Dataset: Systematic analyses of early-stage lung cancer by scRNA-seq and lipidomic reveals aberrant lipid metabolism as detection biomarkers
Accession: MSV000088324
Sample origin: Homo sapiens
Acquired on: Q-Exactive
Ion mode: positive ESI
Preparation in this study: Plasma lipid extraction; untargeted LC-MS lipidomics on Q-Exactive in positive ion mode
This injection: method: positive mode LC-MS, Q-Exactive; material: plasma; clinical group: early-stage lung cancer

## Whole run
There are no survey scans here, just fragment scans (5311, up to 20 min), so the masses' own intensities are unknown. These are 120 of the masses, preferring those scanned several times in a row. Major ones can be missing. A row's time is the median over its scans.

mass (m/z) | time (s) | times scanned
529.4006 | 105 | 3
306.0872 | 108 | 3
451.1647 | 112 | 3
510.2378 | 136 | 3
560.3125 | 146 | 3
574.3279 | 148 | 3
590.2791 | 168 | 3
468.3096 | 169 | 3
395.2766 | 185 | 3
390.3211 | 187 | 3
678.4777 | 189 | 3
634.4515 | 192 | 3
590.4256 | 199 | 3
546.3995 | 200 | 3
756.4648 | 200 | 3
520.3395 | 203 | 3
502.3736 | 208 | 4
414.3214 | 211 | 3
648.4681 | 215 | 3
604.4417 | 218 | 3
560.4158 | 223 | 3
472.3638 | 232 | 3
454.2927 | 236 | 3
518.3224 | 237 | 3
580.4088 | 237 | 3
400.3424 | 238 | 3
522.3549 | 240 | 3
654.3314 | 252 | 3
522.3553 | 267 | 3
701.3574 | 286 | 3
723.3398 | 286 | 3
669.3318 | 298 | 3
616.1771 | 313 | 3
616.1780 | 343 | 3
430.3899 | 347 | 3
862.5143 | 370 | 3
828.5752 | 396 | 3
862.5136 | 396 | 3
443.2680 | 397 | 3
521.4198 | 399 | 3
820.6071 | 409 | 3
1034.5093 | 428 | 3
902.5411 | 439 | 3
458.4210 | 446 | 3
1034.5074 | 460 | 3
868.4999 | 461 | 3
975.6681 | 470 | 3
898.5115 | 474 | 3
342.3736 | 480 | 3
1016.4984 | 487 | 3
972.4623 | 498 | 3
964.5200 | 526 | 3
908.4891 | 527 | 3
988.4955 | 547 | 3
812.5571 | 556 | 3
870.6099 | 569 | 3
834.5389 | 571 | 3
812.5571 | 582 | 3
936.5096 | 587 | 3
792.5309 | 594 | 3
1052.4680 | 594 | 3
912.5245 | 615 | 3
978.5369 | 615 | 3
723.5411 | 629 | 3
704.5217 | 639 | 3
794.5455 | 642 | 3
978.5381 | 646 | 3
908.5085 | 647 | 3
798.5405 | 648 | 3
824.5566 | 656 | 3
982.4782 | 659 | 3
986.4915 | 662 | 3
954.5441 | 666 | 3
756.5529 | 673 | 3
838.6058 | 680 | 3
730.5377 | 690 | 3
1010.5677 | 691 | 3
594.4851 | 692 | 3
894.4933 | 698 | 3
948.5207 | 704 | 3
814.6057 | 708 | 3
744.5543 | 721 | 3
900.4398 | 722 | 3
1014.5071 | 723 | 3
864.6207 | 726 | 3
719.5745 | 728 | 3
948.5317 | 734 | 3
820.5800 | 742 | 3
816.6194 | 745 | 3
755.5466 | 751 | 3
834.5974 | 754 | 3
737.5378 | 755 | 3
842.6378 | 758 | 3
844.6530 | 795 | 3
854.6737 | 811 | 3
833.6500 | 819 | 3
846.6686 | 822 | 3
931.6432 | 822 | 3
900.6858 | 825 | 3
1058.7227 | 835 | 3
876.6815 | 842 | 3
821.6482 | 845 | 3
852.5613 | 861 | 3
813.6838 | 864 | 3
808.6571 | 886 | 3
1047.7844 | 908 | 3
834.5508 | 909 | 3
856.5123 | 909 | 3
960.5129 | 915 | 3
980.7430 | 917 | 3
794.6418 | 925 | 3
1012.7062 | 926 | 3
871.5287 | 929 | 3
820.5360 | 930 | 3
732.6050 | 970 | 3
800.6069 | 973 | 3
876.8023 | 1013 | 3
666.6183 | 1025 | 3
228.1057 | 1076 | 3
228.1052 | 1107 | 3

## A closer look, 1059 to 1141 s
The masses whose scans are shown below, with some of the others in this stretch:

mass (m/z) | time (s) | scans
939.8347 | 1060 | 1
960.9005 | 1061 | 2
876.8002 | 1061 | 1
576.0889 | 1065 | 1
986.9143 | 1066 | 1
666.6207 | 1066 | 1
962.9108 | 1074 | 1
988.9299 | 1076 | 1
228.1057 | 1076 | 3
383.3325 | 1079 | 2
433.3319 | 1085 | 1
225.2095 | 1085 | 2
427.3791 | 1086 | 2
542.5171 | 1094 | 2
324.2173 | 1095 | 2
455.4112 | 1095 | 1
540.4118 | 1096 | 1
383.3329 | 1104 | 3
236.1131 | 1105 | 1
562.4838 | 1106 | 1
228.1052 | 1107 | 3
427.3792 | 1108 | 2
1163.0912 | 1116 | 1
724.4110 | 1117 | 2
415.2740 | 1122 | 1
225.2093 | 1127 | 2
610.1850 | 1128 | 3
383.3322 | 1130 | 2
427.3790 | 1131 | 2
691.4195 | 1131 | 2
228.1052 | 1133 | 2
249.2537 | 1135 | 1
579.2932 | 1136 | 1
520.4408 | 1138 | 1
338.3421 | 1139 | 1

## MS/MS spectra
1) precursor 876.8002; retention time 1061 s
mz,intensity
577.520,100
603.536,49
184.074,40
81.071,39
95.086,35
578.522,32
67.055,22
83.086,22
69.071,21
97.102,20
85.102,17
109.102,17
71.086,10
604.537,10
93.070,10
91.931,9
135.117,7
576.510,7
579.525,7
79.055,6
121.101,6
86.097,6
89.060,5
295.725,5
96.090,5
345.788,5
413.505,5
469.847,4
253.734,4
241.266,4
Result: Level 4: C55H106NO6+.
Peaks: 67.055 C5H7+; 69.071 C5H9+; 71.086 C5H11+; 79.055 C6H7+; 81.071 C6H9+; 83.086 C6H11+; 85.102 C6H13+; 86.097 C5H12N+; 93.070 C7H9+; 95.086 C7H11+; 97.102 C7H13+; 109.102 C8H13+; 121.101 C9H13+; 135.117 C10H15+; 577.520 C37H69O4+; 603.536 C39H71O4+

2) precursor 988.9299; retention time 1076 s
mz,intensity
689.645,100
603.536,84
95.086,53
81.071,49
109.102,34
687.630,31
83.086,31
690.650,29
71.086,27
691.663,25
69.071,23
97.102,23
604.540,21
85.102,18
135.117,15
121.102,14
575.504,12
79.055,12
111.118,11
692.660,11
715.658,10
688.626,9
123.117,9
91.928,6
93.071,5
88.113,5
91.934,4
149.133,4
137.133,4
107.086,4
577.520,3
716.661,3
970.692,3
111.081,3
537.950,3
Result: [M+NH4]+ of TG 60:2, C63H118O6 (rule-based lipid annotation).
Peaks: 69.071 C5H9+; 71.086 C5H11+; 79.055 C6H7+; 81.071 C6H9+; 83.086 C6H11+; 85.102 C6H13+; 88.113 C5H14N+; 93.071 C7H9+; 95.086 C7H11+; 97.102 C7H13+; 109.102 C8H13+; 111.118 C8H15+; 121.102 C9H13+; 123.117 C9H15+; 135.117 C10H15+; 575.504 C37H67O4+; 603.536 C39H71O4+; 687.630 C45H83O4+; 688.626 C44H82NO4+; 689.645 C45H85O4+; 691.663 C45H87O4+; 692.660 C44H86NO4+

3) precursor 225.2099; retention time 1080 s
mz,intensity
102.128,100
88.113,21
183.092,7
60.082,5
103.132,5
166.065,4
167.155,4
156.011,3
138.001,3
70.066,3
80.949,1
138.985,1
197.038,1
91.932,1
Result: Low-mass fragments fit 102.128 C6H16N+, 88.113 C5H14N+, 60.082 C3H10N+.

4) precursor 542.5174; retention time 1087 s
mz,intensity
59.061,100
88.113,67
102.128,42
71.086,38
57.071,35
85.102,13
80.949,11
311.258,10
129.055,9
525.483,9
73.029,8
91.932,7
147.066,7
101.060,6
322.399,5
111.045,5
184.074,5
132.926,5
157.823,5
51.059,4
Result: Low-mass fragments fit 102.128 C6H16N+, 88.113 C5H14N+, 85.102 C6H13+, 73.029 C3H5O2+, 71.086 C5H11+, 59.061 C2H7N2+, 57.071 C4H9+.

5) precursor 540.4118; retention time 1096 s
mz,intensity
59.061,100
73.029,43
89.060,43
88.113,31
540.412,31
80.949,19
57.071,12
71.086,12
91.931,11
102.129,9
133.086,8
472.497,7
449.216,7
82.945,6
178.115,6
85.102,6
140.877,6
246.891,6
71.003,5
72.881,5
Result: Low-mass fragments fit 102.129 C6H16N+, 89.060 C4H9O2+, 88.113 C5H14N+, 85.102 C6H13+, 73.029 C3H5O2+, 71.086 C5H11+, 59.061 C2H7N2+, 57.071 C4H9+. Commonly read as 89.060 (polyethylene glycol unit), though other structures fit.

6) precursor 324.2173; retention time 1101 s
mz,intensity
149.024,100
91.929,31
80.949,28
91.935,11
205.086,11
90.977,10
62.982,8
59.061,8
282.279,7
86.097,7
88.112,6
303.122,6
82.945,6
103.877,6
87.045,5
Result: C18H30NO4+; most likely C18H26O4 as [M+NH4]+. No structure assigned. Class: Benzene and substituted derivatives.
Peaks: 87.045 C4H7O2+; 149.024 C8H5O3+
Chance of each structure for C18H26O4 [M+NH4]+: Dipentyl phthalate, CCCCCOC(=O)c1ccccc1C(=O)OCCCCC: 0.08; 1-O-hexyl 2-O-(2-methylpropyl) benzene-1,2-dicarboxylate, CCCCCCOC(=O)c1ccccc1C(=O)OCC(C)C: 0.03; 1-O-butyl 2-O-hexyl benzene-1,2-dicarboxylate, CCCCCCOC(=O)c1ccccc1C(=O)OCCCC: 0.03; something else: 0.86

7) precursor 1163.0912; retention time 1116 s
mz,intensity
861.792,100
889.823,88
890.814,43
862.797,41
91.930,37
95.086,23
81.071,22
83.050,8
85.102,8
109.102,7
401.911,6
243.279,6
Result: C73H144NO8+; most likely C73H140O8 as [M+NH4]+. No structure assigned.
Peaks: 81.071 C6H9+; 83.050 C5H7O+; 85.102 C6H13+; 95.086 C7H11+; 109.102 C8H13+; 861.792 C55H105O6+; 889.823 C57H109O6+

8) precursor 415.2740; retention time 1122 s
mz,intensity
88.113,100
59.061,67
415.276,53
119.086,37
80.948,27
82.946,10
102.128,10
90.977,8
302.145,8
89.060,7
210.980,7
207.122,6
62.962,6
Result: Candidate ion formulas, none certain: C28H35N2O+ 0.65. If right, neutral C28H34N2O, [M+H]+. Under C28H35N2O+: fragment formulas: 119.086 C9H11+, 102.128 C6H16N+, 88.113 C5H14N+, 59.061 C2H7N2+.

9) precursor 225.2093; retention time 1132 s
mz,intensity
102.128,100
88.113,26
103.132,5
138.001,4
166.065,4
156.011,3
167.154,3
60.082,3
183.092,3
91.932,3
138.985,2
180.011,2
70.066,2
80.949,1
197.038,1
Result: Low-mass fragments fit 102.128 C6H16N+, 88.113 C5H14N+.

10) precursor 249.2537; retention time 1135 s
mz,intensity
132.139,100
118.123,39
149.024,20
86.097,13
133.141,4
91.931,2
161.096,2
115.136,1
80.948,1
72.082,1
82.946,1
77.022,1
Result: Low-mass fragments fit 132.139 C7H18NO+, 118.123 C6H16NO+.

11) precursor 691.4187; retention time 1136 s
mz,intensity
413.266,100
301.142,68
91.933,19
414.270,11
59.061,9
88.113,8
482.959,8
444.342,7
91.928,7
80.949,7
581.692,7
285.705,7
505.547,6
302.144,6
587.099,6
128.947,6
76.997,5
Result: C40H60NaO8+; most likely C40H60O8 as [M+Na]+. No structure assigned. A better scan would help confirm this.
Peaks: 301.142 C16H22NaO4+; 413.266 C24H38NaO4+
Chance of each structure for C40H60O8 [M+Na]+: CCC(C)C(=O)c1c(O)c(CC=C(C)C)c(O)c(C(CCCCC(C)C)c2c(O)c(CC=C(C)C)c(O)c(C(O)C(C)CC)c2O)c1O (in silico): 0.13; something else: 0.87

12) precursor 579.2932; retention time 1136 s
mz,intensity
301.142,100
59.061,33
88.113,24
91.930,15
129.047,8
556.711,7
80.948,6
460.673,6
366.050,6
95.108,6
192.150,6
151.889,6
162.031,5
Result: Best ion formula, uncertain: C32H44NaO8+. A better scan would help confirm this.
Peaks: 301.142 C16H22NaO4+

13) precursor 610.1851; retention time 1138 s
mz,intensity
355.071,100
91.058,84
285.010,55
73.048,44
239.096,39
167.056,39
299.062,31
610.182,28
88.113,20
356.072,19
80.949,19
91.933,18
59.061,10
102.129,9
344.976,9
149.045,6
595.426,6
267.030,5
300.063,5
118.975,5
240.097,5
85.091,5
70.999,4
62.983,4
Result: Likely siloxane background ion.

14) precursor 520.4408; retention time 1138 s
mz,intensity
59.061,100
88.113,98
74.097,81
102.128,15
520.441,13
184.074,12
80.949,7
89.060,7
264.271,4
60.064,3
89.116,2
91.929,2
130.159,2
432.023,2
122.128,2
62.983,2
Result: Low-mass fragments fit 102.128 C6H16N+, 89.060 C4H9O2+, 88.113 C5H14N+, 74.097 C4H12N+, 59.061 C2H7N2+.

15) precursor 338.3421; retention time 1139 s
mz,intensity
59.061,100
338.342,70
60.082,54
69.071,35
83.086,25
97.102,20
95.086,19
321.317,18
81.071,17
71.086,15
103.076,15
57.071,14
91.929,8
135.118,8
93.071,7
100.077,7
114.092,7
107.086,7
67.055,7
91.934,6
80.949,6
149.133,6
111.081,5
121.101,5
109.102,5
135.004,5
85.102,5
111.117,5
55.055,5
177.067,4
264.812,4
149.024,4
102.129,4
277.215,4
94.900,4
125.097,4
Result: C22H44NO+; most likely C22H43NO as [M+H]+. No structure assigned.
Peaks: 55.055 C4H7+; 57.071 C4H9+; 60.082 C3H10N+; 67.055 C5H7+; 69.071 C5H9+; 71.086 C5H11+; 81.071 C6H9+; 83.086 C6H11+; 85.102 C6H13+; 93.071 C7H9+; 95.086 C7H11+; 97.102 C7H13+; 100.077 C5H10NO+; 107.086 C8H11+; 109.102 C8H13+; 111.081 C7H11O+; 111.117 C8H15+; 114.092 C6H12NO+; 121.101 C9H13+; 135.118 C10H15+; 149.133 C11H17+; 321.317 C22H41O+; 338.342 precursor

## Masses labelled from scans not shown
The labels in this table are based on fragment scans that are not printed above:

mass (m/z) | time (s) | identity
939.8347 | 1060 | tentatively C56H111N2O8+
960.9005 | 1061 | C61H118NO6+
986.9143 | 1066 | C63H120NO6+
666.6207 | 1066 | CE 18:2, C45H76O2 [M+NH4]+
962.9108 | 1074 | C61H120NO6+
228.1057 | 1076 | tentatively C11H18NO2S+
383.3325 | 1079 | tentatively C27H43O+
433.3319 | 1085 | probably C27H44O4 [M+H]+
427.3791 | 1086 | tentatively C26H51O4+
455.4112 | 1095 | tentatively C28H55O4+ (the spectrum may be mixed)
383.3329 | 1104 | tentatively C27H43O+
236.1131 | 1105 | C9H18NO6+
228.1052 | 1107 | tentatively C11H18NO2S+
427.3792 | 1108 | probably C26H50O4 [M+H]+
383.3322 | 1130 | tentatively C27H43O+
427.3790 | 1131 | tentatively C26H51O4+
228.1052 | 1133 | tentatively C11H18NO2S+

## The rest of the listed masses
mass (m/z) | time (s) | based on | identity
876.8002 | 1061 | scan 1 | C55H106NO6+
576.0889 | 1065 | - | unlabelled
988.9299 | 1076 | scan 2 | TG 60:2, C63H118O6 [M+NH4]+
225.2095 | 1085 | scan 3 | unlabelled
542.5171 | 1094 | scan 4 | unlabelled
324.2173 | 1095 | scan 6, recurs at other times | probably C18H26O4 [M+NH4]+ (perhaps background, or a peak's tail)
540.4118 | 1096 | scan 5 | unlabelled
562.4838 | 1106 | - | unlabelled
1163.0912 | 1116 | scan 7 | probably C73H140O8 [M+NH4]+
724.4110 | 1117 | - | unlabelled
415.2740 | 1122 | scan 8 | unlabelled
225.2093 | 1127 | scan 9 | unlabelled
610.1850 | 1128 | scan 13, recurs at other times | probably a siloxane background ion (perhaps background, or a peak's tail)
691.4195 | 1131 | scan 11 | probably C40H60O8 [M+Na]+
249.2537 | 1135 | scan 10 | unlabelled
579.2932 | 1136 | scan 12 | tentatively C32H44NaO8+
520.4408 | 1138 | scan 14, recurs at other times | unlabelled (perhaps background, or a peak's tail)
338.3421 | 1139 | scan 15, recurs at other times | probably C22H43NO [M+H]+ (perhaps background, or a peak's tail)